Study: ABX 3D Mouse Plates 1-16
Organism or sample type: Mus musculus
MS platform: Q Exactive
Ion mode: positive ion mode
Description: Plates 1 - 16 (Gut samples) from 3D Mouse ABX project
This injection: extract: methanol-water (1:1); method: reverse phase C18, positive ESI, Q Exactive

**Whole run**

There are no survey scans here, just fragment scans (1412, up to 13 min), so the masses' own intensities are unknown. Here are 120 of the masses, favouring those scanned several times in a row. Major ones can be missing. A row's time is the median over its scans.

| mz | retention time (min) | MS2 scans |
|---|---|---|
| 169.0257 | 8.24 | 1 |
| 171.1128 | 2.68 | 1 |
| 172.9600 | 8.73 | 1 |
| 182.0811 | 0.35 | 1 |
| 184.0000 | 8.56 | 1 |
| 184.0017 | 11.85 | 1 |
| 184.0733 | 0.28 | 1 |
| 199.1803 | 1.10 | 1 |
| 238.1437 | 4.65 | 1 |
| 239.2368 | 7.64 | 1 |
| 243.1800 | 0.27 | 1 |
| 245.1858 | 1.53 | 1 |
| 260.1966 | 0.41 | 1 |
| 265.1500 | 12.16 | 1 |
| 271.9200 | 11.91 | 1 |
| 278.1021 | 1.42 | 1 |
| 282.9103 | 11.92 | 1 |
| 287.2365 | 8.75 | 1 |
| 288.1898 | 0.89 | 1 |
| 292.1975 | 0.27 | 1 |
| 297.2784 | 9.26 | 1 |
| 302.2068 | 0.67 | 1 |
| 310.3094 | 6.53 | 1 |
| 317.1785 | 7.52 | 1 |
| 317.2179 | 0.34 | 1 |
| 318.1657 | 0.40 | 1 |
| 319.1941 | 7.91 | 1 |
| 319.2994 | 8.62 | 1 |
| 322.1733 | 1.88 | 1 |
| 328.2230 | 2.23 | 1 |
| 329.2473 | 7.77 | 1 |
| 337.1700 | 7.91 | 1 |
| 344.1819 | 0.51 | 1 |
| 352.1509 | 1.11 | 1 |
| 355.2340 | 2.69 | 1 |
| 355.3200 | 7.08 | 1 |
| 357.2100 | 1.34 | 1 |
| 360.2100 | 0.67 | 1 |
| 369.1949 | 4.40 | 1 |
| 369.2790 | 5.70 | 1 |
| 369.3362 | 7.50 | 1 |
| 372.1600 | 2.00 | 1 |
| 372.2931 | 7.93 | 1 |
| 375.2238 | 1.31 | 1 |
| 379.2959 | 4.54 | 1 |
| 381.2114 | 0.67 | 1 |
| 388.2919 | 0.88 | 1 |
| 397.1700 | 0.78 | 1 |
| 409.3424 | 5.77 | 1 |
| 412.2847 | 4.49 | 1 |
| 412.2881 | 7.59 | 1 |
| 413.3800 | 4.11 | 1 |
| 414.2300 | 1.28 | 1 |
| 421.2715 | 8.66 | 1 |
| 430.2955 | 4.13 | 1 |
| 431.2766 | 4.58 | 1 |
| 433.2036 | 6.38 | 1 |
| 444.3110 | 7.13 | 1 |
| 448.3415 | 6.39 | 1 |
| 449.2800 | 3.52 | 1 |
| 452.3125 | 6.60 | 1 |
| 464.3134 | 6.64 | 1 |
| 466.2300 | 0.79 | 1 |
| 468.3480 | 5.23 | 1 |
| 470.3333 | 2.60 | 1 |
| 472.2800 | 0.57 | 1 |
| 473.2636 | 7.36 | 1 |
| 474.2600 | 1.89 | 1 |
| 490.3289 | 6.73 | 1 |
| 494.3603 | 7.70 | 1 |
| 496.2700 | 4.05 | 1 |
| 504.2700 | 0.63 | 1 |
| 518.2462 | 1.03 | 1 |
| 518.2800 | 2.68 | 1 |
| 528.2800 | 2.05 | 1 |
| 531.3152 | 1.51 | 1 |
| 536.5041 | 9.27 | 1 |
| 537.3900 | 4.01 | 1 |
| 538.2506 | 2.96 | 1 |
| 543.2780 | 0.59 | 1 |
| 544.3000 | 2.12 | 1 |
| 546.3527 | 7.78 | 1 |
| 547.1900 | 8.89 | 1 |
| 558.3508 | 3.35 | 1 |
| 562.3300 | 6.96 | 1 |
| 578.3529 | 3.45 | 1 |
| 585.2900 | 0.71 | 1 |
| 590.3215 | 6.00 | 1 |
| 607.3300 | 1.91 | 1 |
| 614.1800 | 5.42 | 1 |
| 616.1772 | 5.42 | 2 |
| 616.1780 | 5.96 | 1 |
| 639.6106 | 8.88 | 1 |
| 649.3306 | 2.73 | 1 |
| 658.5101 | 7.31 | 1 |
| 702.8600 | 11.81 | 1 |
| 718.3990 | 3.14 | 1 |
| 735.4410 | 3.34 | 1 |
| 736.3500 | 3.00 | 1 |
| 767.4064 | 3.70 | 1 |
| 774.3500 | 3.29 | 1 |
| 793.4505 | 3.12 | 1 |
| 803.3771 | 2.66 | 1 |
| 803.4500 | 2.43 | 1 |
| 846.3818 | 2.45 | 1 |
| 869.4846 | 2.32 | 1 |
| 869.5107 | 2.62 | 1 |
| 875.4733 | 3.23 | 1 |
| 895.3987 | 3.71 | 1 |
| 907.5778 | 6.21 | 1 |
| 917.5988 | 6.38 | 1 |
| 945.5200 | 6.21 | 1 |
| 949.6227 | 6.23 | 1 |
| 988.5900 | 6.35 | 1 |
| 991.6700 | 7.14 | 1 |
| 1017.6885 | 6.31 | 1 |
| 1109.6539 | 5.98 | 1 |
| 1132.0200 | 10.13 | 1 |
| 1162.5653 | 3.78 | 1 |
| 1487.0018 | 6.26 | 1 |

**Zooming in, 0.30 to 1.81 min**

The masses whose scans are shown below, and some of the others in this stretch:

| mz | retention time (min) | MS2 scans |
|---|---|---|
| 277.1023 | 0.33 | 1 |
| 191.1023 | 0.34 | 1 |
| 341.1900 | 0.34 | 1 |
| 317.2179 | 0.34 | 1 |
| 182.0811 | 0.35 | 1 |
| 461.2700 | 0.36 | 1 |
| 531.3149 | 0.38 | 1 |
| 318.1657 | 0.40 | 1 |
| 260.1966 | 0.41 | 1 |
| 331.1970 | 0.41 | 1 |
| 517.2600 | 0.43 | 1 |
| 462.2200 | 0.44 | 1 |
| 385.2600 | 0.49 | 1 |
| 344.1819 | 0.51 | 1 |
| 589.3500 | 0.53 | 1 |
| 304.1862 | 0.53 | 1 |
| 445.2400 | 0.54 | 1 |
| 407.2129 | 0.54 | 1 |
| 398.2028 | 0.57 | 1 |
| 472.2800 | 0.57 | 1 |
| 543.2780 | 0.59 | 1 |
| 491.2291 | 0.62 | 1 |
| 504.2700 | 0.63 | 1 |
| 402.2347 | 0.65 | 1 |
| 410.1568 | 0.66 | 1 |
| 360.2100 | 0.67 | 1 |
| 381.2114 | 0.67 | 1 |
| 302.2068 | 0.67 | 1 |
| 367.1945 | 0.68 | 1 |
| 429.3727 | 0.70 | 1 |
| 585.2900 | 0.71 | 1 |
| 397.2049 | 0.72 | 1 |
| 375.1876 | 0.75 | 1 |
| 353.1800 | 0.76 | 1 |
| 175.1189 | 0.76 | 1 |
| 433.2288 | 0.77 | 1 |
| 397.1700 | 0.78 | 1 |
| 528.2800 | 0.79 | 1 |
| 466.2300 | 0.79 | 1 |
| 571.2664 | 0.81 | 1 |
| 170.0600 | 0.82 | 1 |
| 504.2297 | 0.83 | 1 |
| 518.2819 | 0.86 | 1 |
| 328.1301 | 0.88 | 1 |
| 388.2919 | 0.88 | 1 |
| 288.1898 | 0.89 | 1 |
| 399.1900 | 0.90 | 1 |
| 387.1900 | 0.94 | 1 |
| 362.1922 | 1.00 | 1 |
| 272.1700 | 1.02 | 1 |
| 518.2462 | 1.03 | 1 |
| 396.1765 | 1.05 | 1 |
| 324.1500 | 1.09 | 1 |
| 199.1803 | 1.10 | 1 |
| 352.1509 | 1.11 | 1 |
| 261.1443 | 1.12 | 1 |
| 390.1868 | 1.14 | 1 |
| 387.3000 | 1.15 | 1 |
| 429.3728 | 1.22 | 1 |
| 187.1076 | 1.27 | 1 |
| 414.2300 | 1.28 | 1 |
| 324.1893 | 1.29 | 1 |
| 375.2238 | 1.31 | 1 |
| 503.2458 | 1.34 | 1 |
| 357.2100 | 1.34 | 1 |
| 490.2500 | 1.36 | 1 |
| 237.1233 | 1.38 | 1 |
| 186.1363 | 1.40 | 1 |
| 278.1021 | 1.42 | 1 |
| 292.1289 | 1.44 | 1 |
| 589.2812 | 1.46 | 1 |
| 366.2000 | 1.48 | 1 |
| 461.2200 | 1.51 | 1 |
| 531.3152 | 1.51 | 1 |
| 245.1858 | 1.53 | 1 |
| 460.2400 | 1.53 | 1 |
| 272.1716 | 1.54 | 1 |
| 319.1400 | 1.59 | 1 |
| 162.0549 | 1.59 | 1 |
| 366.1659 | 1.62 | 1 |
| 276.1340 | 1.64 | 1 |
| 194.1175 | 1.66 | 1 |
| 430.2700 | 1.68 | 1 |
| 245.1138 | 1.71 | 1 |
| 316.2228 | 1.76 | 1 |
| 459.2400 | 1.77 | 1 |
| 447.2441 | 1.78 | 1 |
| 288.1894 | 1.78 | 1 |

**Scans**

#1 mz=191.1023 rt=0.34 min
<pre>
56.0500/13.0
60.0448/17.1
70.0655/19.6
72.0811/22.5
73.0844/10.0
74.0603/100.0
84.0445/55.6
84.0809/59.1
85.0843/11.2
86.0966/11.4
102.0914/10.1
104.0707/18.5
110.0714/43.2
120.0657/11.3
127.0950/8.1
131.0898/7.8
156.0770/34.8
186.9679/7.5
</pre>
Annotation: Ion C7H15N2O4+, likely [M+H]+ of C7H14N2O4; structure open. Estimated probability 0.99.
Peaks:
  120.0657: C4H10NO3+ loss of C3H5NO
  104.0707: C4H10NO2+ loss of C3H5NO2
  102.0914: C5H12NO+ loss of C2H3NO3
  86.0966: C5H12N+
  84.0809: C5H10N+
  84.0445: C4H6NO+
  74.0603: C3H8NO+
  72.0811: C4H10N+
  70.0655: C4H8N+
  60.0448: C2H6NO+
  56.0500: C3H6N+

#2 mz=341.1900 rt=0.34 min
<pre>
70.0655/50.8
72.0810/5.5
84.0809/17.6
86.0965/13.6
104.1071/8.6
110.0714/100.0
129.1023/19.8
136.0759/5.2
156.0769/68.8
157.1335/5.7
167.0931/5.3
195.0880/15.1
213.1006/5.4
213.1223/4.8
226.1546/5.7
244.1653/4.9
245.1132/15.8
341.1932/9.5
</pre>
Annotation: Fragments with one fitting formula: 157.1335 C8H17N2O+, 156.0769 C6H10N3O2+, 136.0759 C8H10NO+, 110.0714 C5H8N3+, 104.1071 C5H14NO+, 86.0965 C5H12N+, 84.0809 C5H10N+, 72.0810 C4H10N+, 70.0655 C4H8N+. No formula scored well. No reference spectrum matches.

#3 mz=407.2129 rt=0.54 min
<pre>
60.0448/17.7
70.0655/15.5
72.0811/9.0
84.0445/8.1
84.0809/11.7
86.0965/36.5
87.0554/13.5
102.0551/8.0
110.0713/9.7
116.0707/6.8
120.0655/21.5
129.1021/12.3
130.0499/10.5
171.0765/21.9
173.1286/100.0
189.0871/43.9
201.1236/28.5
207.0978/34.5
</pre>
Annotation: Ion C16H31N4O8+, likely [M+H]+ of C16H30N4O8; structure open. Estimated probability 0.95.
Peaks:
  207.0978: C7H15N2O5+
  201.1236: C9H17N2O3+
  189.0871: C7H13N2O4+
  173.1286: C8H17N2O2+
  171.0765: C7H11N2O3+
  130.0499: C5H8NO3+
  120.0655: C4H10NO3+
  116.0707: C5H10NO2+
  110.0713: C5H8N3+
  102.0551: C4H8NO2+
  87.0554: C3H7N2O+
  86.0965: C5H12N+
  84.0809: C5H10N+
  84.0445: C4H6NO+
  72.0811: C4H10N+
  70.0655: C4H8N+
  60.0448: C2H6NO+
Structure candidates for C16H30N4O8 [M+H]+, most likely first:
  CC(C)CC(NC(=O)C(N)CO)C(=O)NC(CO)C(=O)NC(C(=O)O)C(C)O (in silico) (12%)
  something else (88%)

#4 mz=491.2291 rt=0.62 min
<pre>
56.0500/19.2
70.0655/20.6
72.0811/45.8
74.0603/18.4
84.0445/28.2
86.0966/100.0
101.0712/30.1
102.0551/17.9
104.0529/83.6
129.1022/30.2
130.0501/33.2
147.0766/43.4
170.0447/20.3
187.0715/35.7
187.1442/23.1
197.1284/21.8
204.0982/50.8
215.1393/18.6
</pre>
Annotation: Ion C19H35N6O7S+, likely [M+H]+ of C19H34N6O7S; structure open. Estimated probability 0.91.
Peaks:
  215.1393: C10H19N2O3+
  204.0982: C7H14N3O4+
  197.1284: C10H17N2O2+
  187.1442: C9H19N2O2+
  187.0715: C7H11N2O4+
  170.0447: C7H8NO4+
  147.0766: C5H11N2O3+
  130.0501: C5H8NO3+
  104.0529: C4H10NS+
  102.0551: C4H8NO2+
  101.0712: C4H9N2O+
  86.0966: C5H12N+
  84.0445: C4H6NO+
  74.0603: C3H8NO+
  72.0811: C4H10N+
  70.0655: C4H8N+
  56.0500: C3H6N+
Structure candidates for C19H34N6O7S [M+H]+, most likely first:
  CSCCC(NC(=O)CNC(=O)C(N)C(C)C)C(=O)NCC(=O)NC(CCC(N)=O)C(=O)O (12%)
  CSCCC(NC(=O)C(NC(=O)CN)C(C)C)C(=O)NCC(=O)NC(CCC(N)=O)C(=O)O (in silico) (7%)
  something else (81%)

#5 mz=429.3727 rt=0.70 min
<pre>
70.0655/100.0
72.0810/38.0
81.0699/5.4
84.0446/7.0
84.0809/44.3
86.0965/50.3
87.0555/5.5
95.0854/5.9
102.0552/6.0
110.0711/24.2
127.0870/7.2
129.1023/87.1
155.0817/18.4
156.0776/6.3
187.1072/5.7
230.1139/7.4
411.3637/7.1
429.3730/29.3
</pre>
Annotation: Fragments with one fitting formula: 155.0817 C7H11N2O2+, 127.0870 C6H11N2O+, 110.0711 C5H8N3+, 102.0552 C4H8NO2+, 95.0854 C7H11+, 87.0555 C3H7N2O+, 86.0965 C5H12N+, 84.0809 C5H10N+, 84.0446 C4H6NO+, 81.0699 C6H9+, 72.0810 C4H10N+, 70.0655 C4H8N+. No formula scored well. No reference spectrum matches.

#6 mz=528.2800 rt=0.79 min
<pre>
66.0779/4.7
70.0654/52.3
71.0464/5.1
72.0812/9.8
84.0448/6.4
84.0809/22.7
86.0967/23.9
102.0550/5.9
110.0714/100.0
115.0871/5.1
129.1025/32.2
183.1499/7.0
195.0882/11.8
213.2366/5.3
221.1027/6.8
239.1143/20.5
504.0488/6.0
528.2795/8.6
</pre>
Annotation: Fragments with one fitting formula: 115.0871 C5H11N2O+, 110.0714 C5H8N3+, 102.0550 C4H8NO2+, 86.0967 C5H12N+, 84.0809 C5H10N+, 84.0448 C4H6NO+, 72.0812 C4H10N+, 70.0654 C4H8N+. No formula scored well. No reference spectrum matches.

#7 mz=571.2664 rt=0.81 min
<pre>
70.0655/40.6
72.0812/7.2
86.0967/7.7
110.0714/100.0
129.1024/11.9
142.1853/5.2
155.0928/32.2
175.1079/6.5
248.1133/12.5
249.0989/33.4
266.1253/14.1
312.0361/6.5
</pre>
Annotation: Ion formula probably C23H39N8O7S+. A better scan would help confirm this. Estimated probability 0.69.
Peaks:
  266.1253: C11H16N5O3+
  249.0989: C11H13N4O3+
  248.1133: C10H18NO6+
  175.1079: C7H15N2O3+
  155.0928: C6H11N4O+
  110.0714: C5H8N3+
  86.0967: C5H12N+
  72.0812: C4H10N+
  70.0655: C4H8N+
Structure candidates for C23H38N8O7S [M+H]+, most likely first:
  CSCCC(NC(=O)C(NC(=O)CNC(=O)C(CCC(N)=O)NC(=O)C(N)Cc1cnc[nH]1)C(C)C)C(=O)O (44%)
  something else (56%)

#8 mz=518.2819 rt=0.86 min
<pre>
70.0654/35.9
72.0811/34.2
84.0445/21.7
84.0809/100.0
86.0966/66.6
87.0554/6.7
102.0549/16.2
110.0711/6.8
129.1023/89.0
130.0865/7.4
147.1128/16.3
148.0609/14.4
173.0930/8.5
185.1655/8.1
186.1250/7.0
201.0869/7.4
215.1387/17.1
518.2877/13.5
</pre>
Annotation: Ion C22H40N5O9+, likely [M+H]+ of C22H39N5O9; structure open. Estimated probability 0.93.
Peaks:
  518.2877: C22H40N5O9+ (precursor)
  215.1387: C10H19N2O3+
  201.0869: C8H13N2O4+
  185.1655: C10H21N2O+
  173.0930: C7H13N2O3+
  148.0609: C5H10NO4+
  147.1128: C6H15N2O2+
  130.0865: C6H12NO2+
  110.0711: C5H8N3+
  102.0549: C4H8NO2+
  87.0554: C3H7N2O+
  86.0966: C5H12N+
  84.0809: C5H10N+
  84.0445: C4H6NO+
  72.0811: C4H10N+
  70.0654: C4H8N+
Structure candidates for C22H39N5O9 [M+H]+, most likely first:
  CC(C)CC(NC(=O)C(CCC(=O)O)NC(=O)C(CCC(=O)O)NC(=O)C(N)CCCCN)C(=O)O (in silico) (17%)
  CCC(C)C(NC(=O)C(CCC(=O)O)NC(=O)C(CCC(=O)O)NC(=O)C(N)CCCCN)C(=O)O (in silico) (5%)
  something else (78%)

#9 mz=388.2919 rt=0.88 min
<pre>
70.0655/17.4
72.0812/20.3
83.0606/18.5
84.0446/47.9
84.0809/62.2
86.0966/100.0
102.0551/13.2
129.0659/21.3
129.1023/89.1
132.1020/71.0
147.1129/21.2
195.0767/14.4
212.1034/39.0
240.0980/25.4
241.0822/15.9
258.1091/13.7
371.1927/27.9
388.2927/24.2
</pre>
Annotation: Ion formula probably C18H38N5O4+. Estimated probability 0.56.
Peaks:
  388.2927: C18H38N5O4+ (precursor)
  212.1034: C9H14N3O3+
  195.0767: C9H11N2O3+
  147.1129: C6H15N2O2+
  132.1020: C6H14NO2+
  129.0659: C5H9N2O2+
  102.0551: C4H8NO2+
  86.0966: C5H12N+
  84.0809: C5H10N+
  84.0446: C4H6NO+
  83.0606: C4H7N2+
  72.0812: C4H10N+
  70.0655: C4H8N+
Structure candidates for C18H37N5O4 [M+H]+, most likely first:
  isoleucyllysyllysine, CCC(C)C(N)C(=O)NC(CCCCN)C(=O)NC(CCCCN)C(=O)O (21%)
  lysylisoleucyllysine, CCC(C)C(NC(=O)C(N)CCCCN)C(=O)NC(CCCCN)C(=O)O (9%)
  Lys-Lys-Ile, CCC(C)C(NC(=O)C(CCCCN)NC(=O)C(N)CCCCN)C(=O)O (6%)
  Lys-Lys-Leu, CC(C)CC(NC(=O)C(CCCCN)NC(=O)C(N)CCCCN)C(=O)O (4%)
  leucyllysyllysine, CC(C)CC(N)C(=O)NC(CCCCN)C(=O)NC(CCCCN)C(=O)O (4%)
  something else (56%)

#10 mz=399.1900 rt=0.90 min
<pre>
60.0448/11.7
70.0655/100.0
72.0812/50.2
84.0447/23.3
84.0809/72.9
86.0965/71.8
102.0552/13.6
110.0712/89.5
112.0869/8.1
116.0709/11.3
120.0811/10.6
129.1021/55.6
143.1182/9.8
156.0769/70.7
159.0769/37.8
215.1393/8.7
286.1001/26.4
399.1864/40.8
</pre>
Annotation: Fragments with one fitting formula: 159.0769 C6H11N2O3+, 156.0769 C6H10N3O2+, 143.1182 C7H15N2O+, 120.0811 C8H10N+, 116.0709 C5H10NO2+, 112.0869 C5H10N3+, 110.0712 C5H8N3+, 102.0552 C4H8NO2+, 86.0965 C5H12N+, 84.0809 C5H10N+, 84.0447 C4H6NO+, 72.0812 C4H10N+, 70.0655 C4H8N+, 60.0448 C2H6NO+. No formula scored well. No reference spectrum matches.

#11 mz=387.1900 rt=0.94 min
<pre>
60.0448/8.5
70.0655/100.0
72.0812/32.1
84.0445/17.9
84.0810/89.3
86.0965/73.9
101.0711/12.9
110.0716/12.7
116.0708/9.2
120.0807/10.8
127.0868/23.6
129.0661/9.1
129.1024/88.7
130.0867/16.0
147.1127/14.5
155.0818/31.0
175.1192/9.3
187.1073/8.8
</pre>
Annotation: Fragments with one fitting formula: 155.0818 C7H11N2O2+, 147.1127 C6H15N2O2+, 130.0867 C6H12NO2+, 129.0661 C5H9N2O2+, 127.0868 C6H11N2O+, 120.0807 C8H10N+, 116.0708 C5H10NO2+, 110.0716 C5H8N3+, 101.0711 C4H9N2O+, 86.0965 C5H12N+, 84.0810 C5H10N+, 84.0445 C4H6NO+, 72.0812 C4H10N+, 70.0655 C4H8N+, 60.0448 C2H6NO+. Formula candidates: C21H27N2O5+ 0.10. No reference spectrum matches.

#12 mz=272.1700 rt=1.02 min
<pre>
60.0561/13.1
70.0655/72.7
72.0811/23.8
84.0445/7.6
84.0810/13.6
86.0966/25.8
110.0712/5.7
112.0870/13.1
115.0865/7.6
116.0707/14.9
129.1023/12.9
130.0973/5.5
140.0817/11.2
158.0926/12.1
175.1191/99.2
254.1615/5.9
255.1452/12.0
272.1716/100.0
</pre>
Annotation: Fragments with one fitting formula: 158.0926 C6H12N3O2+, 140.0817 C6H10N3O+, 130.0973 C5H12N3O+, 115.0865 C5H11N2O+, 112.0870 C5H10N3+, 110.0712 C5H8N3+, 86.0966 C5H12N+, 84.0810 C5H10N+, 72.0811 C4H10N+, 70.0655 C4H8N+. No formula scored well. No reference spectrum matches.

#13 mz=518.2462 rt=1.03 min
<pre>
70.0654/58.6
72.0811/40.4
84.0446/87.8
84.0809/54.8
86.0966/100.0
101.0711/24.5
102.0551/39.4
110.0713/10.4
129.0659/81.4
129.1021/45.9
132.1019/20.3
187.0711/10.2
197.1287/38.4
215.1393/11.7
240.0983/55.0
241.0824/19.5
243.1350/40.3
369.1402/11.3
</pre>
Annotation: Ion C21H36N5O10+, likely [M+H]+ of C21H35N5O10; structure open. A better scan would help confirm this. Estimated probability 0.77.
Peaks:
  369.1402: C15H21N4O7+
  243.1350: C11H19N2O4+
  241.0824: C10H13N2O5+
  240.0983: C10H14N3O4+
  215.1393: C10H19N2O3+
  197.1287: C10H17N2O2+
  187.0711: C7H11N2O4+
  132.1019: C6H14NO2+
  129.0659: C5H9N2O2+
  110.0713: C5H8N3+
  102.0551: C4H8NO2+
  101.0711: C4H9N2O+
  86.0966: C5H12N+
  84.0809: C5H10N+
  84.0446: C4H6NO+
  72.0811: C4H10N+
  70.0654: C4H8N+

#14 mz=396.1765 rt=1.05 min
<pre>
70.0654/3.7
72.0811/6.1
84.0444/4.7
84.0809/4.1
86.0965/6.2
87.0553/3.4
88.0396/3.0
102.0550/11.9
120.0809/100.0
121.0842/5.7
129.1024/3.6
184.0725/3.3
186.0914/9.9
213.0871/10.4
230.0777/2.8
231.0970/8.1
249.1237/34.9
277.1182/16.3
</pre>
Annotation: Tentatively Phe-Glu-Thr, CC(O)C(NC(=O)C(CCC(=O)O)NC(=O)C(N)Cc1ccccc1)C(=O)O or a related isomer (C18H25N3O7, [M+H]+). Estimated probability 0.52.
Peaks:
  277.1182: C14H17N2O4+
  249.1237: C13H17N2O3+
  231.0970: C9H15N2O5+
  213.0871: C9H13N2O4+
  186.0914: C12H12NO+
  120.0809: C8H10N+
  102.0550: C4H8NO2+
  86.0965: C5H12N+
  84.0809: C5H10N+
  84.0444: C4H6NO+
  72.0811: C4H10N+
Structure candidates for C18H25N3O7 [M+H]+, most likely first:
  Phe-Glu-Thr, CC(O)C(NC(=O)C(CCC(=O)O)NC(=O)C(N)Cc1ccccc1)C(=O)O (40%)
  Glu-Phe-Thr, CC(O)C(NC(=O)C(Cc1ccccc1)NC(=O)C(N)CCC(=O)O)C(=O)O (20%)
  something else (40%)

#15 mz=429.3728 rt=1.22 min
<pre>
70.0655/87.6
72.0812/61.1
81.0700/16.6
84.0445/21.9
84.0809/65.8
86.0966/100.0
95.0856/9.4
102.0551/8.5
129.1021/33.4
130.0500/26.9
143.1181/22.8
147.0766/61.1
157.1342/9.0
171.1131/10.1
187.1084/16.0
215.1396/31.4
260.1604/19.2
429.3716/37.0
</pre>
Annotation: Fragments with one fitting formula: 171.1131 C8H15N2O2+, 157.1342 C8H17N2O+, 147.0766 C5H11N2O3+, 143.1181 C7H15N2O+, 130.0500 C5H8NO3+, 102.0551 C4H8NO2+, 95.0856 C7H11+, 86.0966 C5H12N+, 84.0809 C5H10N+, 84.0445 C4H6NO+, 81.0700 C6H9+, 72.0812 C4H10N+, 70.0655 C4H8N+. No formula scored well. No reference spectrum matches.

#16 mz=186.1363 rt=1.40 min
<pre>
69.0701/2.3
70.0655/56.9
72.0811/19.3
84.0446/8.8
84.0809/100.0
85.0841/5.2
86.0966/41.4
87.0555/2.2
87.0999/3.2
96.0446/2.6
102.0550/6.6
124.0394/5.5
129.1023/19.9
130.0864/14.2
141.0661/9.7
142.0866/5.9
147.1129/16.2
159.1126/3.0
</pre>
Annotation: Fragments with one fitting formula: 147.1129 C6H15N2O2+, 142.0866 C7H12NO2+, 130.0864 C6H12NO2+. No formula scored well. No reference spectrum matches.

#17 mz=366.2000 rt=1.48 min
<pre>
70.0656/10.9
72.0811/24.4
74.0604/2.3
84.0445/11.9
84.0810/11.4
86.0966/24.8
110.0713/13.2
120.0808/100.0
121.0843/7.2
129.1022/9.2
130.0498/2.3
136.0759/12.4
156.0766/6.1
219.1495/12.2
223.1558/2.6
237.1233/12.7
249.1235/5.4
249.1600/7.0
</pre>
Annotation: Ion formula probably C16H29N3NaO5+. This ion alone may not settle the call. Estimated probability 0.73.
Peaks:
  249.1600: C14H21N2O2+
  249.1235: C13H17N2O3+
  237.1233: C12H17N2O3+
  219.1495: C13H19N2O+
  156.0766: C6H10N3O2+
  136.0759: C8H10NO+
  120.0808: C8H10N+
  110.0713: C5H8N3+
  86.0966: C5H12N+
  84.0810: C5H10N+
  84.0445: C4H6NO+
  72.0811: C4H10N+
  70.0656: C4H8N+

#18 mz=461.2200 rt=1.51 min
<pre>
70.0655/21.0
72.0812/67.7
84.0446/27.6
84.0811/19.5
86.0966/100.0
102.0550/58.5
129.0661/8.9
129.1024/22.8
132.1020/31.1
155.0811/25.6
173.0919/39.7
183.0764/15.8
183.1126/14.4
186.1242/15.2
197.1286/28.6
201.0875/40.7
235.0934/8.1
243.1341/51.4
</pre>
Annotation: Fragments with one fitting formula: 173.0919 C7H13N2O3+, 132.1020 C6H14NO2+, 129.0661 C5H9N2O2+, 102.0550 C4H8NO2+, 86.0966 C5H12N+, 84.0811 C5H10N+, 84.0446 C4H6NO+, 72.0812 C4H10N+, 70.0655 C4H8N+. No formula scored well. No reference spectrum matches.

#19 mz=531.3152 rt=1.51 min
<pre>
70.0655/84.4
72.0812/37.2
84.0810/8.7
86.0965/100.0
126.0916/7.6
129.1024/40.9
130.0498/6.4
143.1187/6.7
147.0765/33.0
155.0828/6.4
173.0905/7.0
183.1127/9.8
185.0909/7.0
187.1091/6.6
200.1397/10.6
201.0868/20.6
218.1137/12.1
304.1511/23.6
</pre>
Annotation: Ion formula probably C23H43N6O8+. This ion alone may not settle the call. Estimated probability 0.72.
Peaks:
  304.1511: C12H22N3O6+
  218.1137: C8H16N3O4+
  201.0868: C8H13N2O4+
  200.1397: C9H18N3O2+
  183.1127: C9H15N2O2+
  147.0765: C5H11N2O3+
  143.1187: C7H15N2O+
  130.0498: C5H8NO3+
  126.0916: C7H12NO+
  86.0965: C5H12N+
  84.0810: C5H10N+
  72.0812: C4H10N+
  70.0655: C4H8N+

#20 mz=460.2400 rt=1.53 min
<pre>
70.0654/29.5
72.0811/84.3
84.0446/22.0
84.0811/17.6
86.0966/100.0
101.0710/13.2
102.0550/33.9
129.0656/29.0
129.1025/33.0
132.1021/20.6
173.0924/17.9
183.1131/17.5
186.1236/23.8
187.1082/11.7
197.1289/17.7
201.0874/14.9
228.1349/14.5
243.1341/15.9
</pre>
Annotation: Ion C19H34N5O8+, likely [M+H]+ of C19H33N5O8; structure open. Estimated probability 0.85.
Peaks:
  243.1341: C11H19N2O4+
  228.1349: C10H18N3O3+
  201.0874: C8H13N2O4+
  197.1289: C10H17N2O2+
  187.1082: C8H15N2O3+
  186.1236: C8H16N3O2+
  183.1131: C9H15N2O2+
  173.0924: C7H13N2O3+
  132.1021: C6H14NO2+
  129.0656: C5H9N2O2+
  102.0550: C4H8NO2+
  101.0710: C4H9N2O+
  86.0966: C5H12N+
  84.0811: C5H10N+
  84.0446: C4H6NO+
  72.0811: C4H10N+
  70.0654: C4H8N+

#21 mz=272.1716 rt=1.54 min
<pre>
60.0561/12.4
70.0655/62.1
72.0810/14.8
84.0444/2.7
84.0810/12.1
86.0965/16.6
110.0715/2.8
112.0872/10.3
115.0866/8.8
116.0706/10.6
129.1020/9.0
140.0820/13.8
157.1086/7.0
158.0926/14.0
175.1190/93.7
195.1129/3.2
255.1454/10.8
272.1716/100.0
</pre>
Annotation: Tentatively Prolylarginine, N=C(N)NCCCC(NC(=O)C1CCCN1)C(=O)O or a related isomer (C11H21N5O3, [M+H]+). Estimated probability 0.62. Likely class: Carboxylic acids and derivatives.
Peaks:
  272.1716: C11H22N5O3+ (precursor)
  255.1454: C11H19N4O3+ loss of NH3
  175.1190: C6H15N4O2+ loss of C5H7NO
  158.0926: C6H12N3O2+
  157.1086: C6H13N4O+
  140.0820: C6H10N3O+
  116.0706: C5H10NO2+
  115.0866: C5H11N2O+
  112.0872: C5H10N3+
  86.0965: C5H12N+
  84.0810: C5H10N+
  72.0810: C4H10N+
  70.0655: C4H8N+

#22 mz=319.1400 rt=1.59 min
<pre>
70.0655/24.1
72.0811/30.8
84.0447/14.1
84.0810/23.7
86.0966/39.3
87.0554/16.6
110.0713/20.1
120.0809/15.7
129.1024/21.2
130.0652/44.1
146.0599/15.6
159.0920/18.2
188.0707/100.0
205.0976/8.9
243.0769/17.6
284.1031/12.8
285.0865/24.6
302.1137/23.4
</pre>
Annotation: [M+H]+ of C15H18N4O4; probably Asn-Trp, NC(=O)CC(N)C(=O)NC(Cc1c[nH]c2ccccc12)C(=O)O or a near isomer. Estimated probability 0.74.
Peaks:
  302.1137: C15H16N3O4+ loss of NH3
  284.1031: C15H14N3O3+ loss of H2O + NH3
  243.0769: C13H11N2O3+ loss of C2H8N2O
  205.0976: C11H13N2O2+
  188.0707: C11H10NO2+
  159.0920: C10H11N2+
  146.0599: C9H8NO+
  130.0652: C9H8N+
  120.0809: C8H10N+
  110.0713: C5H8N3+
  87.0554: C3H7N2O+
  86.0966: C5H12N+
  84.0810: C5H10N+
  84.0447: C4H6NO+
  72.0811: C4H10N+
  70.0655: C4H8N+

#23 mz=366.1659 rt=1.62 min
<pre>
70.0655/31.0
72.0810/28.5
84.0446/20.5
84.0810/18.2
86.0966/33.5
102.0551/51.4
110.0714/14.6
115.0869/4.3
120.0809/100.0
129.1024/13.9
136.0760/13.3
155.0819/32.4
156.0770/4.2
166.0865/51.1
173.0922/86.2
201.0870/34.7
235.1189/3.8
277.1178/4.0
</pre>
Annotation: Tentatively Glu-Ala-Phe, CC(NC(=O)C(N)CCC(=O)O)C(=O)NC(Cc1ccccc1)C(=O)O or a related isomer (C17H23N3O6, [M+H]+). Estimated probability 0.52.
Peaks:
  277.1178: C14H17N2O4+ loss of C3H7NO2
  201.0870: C8H13N2O4+
  173.0922: C7H13N2O3+
  166.0865: C9H12NO2+
  156.0770: C6H10N3O2+
  155.0819: C7H11N2O2+
  136.0760: C8H10NO+
  120.0809: C8H10N+
  115.0869: C5H11N2O+
  110.0714: C5H8N3+
  102.0551: C4H8NO2+
  86.0966: C5H12N+
  84.0810: C5H10N+
  84.0446: C4H6NO+
  72.0810: C4H10N+
  70.0655: C4H8N+
Structure candidates for C17H23N3O6 [M+H]+, most likely first:
  Glu-Ala-Phe, CC(NC(=O)C(N)CCC(=O)O)C(=O)NC(Cc1ccccc1)C(=O)O (42%)
  something else (58%)

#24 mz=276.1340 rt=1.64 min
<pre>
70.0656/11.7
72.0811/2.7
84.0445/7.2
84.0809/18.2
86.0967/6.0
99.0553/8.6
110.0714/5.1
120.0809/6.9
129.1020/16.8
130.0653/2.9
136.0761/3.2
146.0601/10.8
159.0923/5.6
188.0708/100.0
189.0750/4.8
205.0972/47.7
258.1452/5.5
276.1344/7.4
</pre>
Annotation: [M+H]+ of C14H17N3O3; probably Alanyl-tryptophan, CC(N)C(=O)NC(Cc1c[nH]c2ccccc12)C(=O)O or a near isomer. Estimated probability 0.73. Likely class: Carboxylic acids and derivatives.
Peaks:
  276.1344: C14H18N3O3+ (precursor)
  205.0972: C11H13N2O2+ loss of C3H5NO
  188.0708: C11H10NO2+ loss of C3H8N2O
  159.0923: C10H11N2+
  146.0601: C9H8NO+
  120.0809: C8H10N+
  110.0714: C5H8N3+
  99.0553: C4H7N2O+
  86.0967: C5H12N+
  84.0809: C5H10N+
  84.0445: C4H6NO+
  70.0656: C4H8N+

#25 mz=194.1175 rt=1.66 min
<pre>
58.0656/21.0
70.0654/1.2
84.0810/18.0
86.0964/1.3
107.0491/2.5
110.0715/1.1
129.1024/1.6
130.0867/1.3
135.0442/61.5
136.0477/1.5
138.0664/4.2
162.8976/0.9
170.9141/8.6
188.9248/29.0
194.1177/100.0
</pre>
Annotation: Tentatively (4-carboxyphenyl)methyl-trimethylazanium, C[N+](C)(C)Cc1ccc(C(=O)O)cc1 or a related isomer (C11H16NO2, [M]+). Estimated probability 0.51.
Peaks:
  194.1177: C11H16NO2+ (precursor)
  135.0442: C8H7O2+ loss of C3H9N
  107.0491: C7H7O+ loss of C4H9NO
  84.0810: C5H10N+
  58.0656: C3H8N+
Structure candidates for C11H16NO2 [M]+, most likely first:
  (4-carboxyphenyl)methyl-trimethylazanium, C[N+](C)(C)Cc1ccc(C(=O)O)cc1 (42%)
  (3-carboxyphenyl)methyl-trimethylazanium, C[N+](C)(C)Cc1cccc(C(=O)O)c1 (3%)
  something else (55%)

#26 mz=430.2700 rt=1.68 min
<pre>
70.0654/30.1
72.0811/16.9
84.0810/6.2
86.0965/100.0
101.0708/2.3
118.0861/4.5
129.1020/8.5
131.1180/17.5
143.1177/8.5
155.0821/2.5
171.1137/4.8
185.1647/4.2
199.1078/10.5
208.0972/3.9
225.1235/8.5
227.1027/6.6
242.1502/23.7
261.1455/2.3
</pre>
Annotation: Formula candidates: C24H36N3O4+ 0.71. If right, neutral C24H35N3O4, [M+H]+. Under C24H36N3O4+: peaks explained: 242.1502 C11H20N3O3+, 227.1027 C10H15N2O4+, 225.1235 C11H17N2O3+, 199.1078 C9H15N2O3+, 185.1647 C10H21N2O+, 171.1137 C8H15N2O2+, 143.1177 C7H15N2O+, 131.1180 C6H15N2O+, 118.0861 C5H12NO2+, 86.0965 C5H12N+, 84.0810 C5H10N+, 72.0811 C4H10N+, 70.0654 C4H8N+. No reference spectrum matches.

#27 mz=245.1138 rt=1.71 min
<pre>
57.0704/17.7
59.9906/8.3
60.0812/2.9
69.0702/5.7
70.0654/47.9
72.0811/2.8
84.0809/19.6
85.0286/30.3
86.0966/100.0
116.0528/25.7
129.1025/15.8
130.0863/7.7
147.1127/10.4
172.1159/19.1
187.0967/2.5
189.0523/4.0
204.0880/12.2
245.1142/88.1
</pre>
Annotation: Ion formula probably C10H17N2O5+. May be an in-source fragment. Estimated probability 0.65.
Peaks:
  245.1142: C10H17N2O5+ (precursor)
  147.1127: C6H15N2O2+ loss of C4H2O3
  130.0863: C6H12NO2+
  86.0966: C5H12N+
  85.0286: C4H5O2+
  84.0809: C5H10N+
  70.0654: C4H8N+
  69.0702: C5H9+
  57.0704: C4H9+

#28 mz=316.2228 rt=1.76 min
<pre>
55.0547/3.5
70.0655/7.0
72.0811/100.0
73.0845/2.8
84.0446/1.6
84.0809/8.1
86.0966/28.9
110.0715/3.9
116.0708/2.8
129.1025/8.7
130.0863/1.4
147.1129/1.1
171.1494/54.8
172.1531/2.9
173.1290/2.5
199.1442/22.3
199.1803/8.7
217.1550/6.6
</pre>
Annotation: [M+H]+ of C15H29N3O4; probably CC(C)C(N)C(=O)NC(C(=O)NC(C(=O)O)C(C)C)C(C)C or a near isomer. Estimated probability 0.71.
Peaks:
  217.1550: C10H21N2O3+ loss of C5H9NO
  199.1803: C11H23N2O+
  199.1442: C10H19N2O2+
  171.1494: C9H19N2O+
  86.0966: C5H12N+
  84.0809: C5H10N+
  72.0811: C4H10N+
  70.0655: C4H8N+

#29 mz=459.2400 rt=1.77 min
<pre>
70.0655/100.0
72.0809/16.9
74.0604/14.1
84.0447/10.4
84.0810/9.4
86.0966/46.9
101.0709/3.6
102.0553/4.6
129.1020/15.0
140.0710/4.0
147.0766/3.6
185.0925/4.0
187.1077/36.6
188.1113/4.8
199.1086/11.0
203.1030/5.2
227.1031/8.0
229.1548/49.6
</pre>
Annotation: Fragments with one fitting formula: 86.0966 C5H12N+, 84.0810 C5H10N+, 84.0447 C4H6NO+, 74.0604 C3H8NO+, 72.0809 C4H10N+, 70.0655 C4H8N+. No formula scored well. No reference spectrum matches.

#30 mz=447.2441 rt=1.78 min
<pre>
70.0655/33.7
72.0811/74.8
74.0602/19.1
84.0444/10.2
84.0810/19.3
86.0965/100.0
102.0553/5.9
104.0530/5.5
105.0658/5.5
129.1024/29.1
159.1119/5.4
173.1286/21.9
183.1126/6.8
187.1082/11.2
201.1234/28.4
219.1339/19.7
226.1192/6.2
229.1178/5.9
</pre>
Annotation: Ion C19H35N4O8+, likely [M+H]+ of C19H34N4O8; structure open. Estimated probability 0.82.
Peaks:
  229.1178: C10H17N2O4+
  226.1192: C10H16N3O3+
  219.1339: C9H19N2O4+
  201.1234: C9H17N2O3+
  187.1082: C8H15N2O3+
  183.1126: C9H15N2O2+
  173.1286: C8H17N2O2+
  105.0658: C3H9N2O2+
  102.0553: C4H8NO2+
  86.0965: C5H12N+
  84.0810: C5H10N+
  84.0444: C4H6NO+
  74.0602: C3H8NO+
  72.0811: C4H10N+
  70.0655: C4H8N+

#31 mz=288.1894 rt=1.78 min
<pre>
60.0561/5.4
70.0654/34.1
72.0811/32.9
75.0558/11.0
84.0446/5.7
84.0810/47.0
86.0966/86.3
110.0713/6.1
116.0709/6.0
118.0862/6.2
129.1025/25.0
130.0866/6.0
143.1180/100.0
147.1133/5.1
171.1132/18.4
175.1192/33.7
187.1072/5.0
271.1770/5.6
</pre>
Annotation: Fragments with one fitting formula: 147.1133 C6H15N2O2+, 118.0862 C5H12NO2+, 86.0966 C5H12N+, 84.0810 C5H10N+, 84.0446 C4H6NO+, 75.0558 C2H7N2O+, 72.0811 C4H10N+, 70.0654 C4H8N+. No formula scored well. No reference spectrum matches.

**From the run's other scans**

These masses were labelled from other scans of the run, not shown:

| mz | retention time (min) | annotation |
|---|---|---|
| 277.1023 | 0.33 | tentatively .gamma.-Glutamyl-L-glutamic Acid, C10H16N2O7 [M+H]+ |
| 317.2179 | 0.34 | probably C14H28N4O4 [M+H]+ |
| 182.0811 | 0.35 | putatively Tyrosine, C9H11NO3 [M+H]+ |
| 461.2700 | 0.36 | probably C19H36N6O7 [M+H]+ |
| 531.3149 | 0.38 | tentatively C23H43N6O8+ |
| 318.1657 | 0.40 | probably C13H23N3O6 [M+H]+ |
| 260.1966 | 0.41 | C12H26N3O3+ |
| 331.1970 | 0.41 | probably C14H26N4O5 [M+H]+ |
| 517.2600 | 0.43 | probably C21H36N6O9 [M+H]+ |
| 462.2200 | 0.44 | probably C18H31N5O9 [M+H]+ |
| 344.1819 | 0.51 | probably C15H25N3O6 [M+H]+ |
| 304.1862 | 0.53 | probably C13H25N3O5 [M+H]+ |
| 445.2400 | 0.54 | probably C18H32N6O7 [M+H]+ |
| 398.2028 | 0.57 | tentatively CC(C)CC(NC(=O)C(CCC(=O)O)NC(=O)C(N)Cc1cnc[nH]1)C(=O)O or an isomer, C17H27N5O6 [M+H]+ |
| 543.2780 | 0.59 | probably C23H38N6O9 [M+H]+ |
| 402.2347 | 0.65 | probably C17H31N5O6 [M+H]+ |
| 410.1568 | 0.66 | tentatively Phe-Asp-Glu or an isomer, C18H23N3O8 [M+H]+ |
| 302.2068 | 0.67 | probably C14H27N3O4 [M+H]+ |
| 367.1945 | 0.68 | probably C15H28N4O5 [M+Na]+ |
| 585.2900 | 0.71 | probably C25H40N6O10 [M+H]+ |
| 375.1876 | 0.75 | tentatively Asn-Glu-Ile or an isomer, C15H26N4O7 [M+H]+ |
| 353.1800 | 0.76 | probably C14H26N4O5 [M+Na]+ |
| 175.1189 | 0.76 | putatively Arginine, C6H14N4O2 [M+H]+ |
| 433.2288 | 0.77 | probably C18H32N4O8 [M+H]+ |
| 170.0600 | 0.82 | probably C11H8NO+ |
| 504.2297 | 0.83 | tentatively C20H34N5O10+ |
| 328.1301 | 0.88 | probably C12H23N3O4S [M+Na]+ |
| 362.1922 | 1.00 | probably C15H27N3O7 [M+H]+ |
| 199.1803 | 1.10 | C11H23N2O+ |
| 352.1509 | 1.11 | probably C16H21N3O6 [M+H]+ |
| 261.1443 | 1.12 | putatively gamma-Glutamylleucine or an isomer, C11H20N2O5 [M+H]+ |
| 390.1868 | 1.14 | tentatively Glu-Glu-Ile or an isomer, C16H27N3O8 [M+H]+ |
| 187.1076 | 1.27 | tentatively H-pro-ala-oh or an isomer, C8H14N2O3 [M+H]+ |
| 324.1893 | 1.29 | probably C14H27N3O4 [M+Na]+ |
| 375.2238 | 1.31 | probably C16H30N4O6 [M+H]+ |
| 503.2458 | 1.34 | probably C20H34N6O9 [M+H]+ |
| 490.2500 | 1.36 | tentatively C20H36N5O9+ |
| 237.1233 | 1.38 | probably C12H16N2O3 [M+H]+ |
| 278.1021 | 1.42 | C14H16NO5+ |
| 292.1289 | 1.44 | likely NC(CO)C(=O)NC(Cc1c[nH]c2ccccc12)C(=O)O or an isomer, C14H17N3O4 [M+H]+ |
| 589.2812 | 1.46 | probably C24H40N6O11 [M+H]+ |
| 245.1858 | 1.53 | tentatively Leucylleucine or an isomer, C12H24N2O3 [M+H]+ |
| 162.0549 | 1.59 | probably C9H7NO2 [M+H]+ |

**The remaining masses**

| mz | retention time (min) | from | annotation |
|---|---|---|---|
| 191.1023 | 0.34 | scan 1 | probably C7H14N2O4 [M+H]+ |
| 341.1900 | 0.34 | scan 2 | unknown |
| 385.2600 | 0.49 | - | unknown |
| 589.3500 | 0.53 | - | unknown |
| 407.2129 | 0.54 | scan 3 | probably C16H30N4O8 [M+H]+ |
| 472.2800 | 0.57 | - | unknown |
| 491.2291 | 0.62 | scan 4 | probably C19H34N6O7S [M+H]+ |
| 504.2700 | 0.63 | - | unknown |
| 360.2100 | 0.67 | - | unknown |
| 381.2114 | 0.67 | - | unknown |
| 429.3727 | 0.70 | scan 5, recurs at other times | unknown (perhaps background, or a peak's tail) |
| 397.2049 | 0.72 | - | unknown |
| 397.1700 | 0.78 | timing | probably [M+Na]+ of the molecule that gives 375.1876 (tentatively Asn-Glu-Ile or an isomer) |
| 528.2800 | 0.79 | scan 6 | unknown |
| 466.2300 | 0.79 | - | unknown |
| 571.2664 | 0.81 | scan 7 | tentatively C23H39N8O7S+ |
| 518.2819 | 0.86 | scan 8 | probably C22H39N5O9 [M+H]+ |
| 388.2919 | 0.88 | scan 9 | tentatively C18H38N5O4+ |
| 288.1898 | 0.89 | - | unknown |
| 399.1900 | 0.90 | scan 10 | unknown |
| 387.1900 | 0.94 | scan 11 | unknown |
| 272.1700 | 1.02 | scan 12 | unknown |
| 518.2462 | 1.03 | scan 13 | probably C21H35N5O10 [M+H]+ |
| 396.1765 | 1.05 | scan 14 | tentatively Phe-Glu-Thr or an isomer, C18H25N3O7 [M+H]+ |
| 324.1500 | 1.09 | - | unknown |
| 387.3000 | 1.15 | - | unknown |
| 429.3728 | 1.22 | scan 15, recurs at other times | unknown (perhaps background, or a peak's tail) |
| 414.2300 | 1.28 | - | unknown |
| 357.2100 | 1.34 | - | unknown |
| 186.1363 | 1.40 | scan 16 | unknown |
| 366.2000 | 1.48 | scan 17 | tentatively C16H29N3NaO5+ |
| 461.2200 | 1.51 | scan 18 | unknown |
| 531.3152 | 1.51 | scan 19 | tentatively C23H43N6O8+ |
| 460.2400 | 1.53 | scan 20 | probably C19H33N5O8 [M+H]+ |
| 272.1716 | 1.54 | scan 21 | tentatively Prolylarginine or an isomer, C11H21N5O3 [M+H]+ |
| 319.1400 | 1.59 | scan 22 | likely Asn-Trp or an isomer, C15H18N4O4 [M+H]+ |
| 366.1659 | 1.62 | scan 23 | tentatively Glu-Ala-Phe or an isomer, C17H23N3O6 [M+H]+ |
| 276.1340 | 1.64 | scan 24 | likely Alanyl-tryptophan or an isomer, C14H17N3O3 [M+H]+ |
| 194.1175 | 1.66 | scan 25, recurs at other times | tentatively (4-carboxyphenyl)methyl-trimethylazanium or an isomer, C11H16NO2 [M]+, usually a lab contaminant (perhaps background, or a peak's tail) |
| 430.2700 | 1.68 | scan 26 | unknown |
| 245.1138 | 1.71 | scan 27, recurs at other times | tentatively C10H17N2O5+ (perhaps background, or a peak's tail) |
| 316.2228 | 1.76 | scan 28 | likely CC(C)C(N)C(=O)NC(C(=O)NC(C(=O)O)C(C)C)C(C)C or an isomer, C15H29N3O4 [M+H]+ |
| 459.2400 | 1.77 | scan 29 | unknown |
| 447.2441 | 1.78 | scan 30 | probably C19H34N4O8 [M+H]+ |
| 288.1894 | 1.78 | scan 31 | unknown |

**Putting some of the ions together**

- At 0.75 min, 2 masses probably come from one molecule, tentatively Asn-Glu-Ile or an isomer (C15H26N4O7): 375.1876 [M+H]+ and 397.1700 [M+Na]+.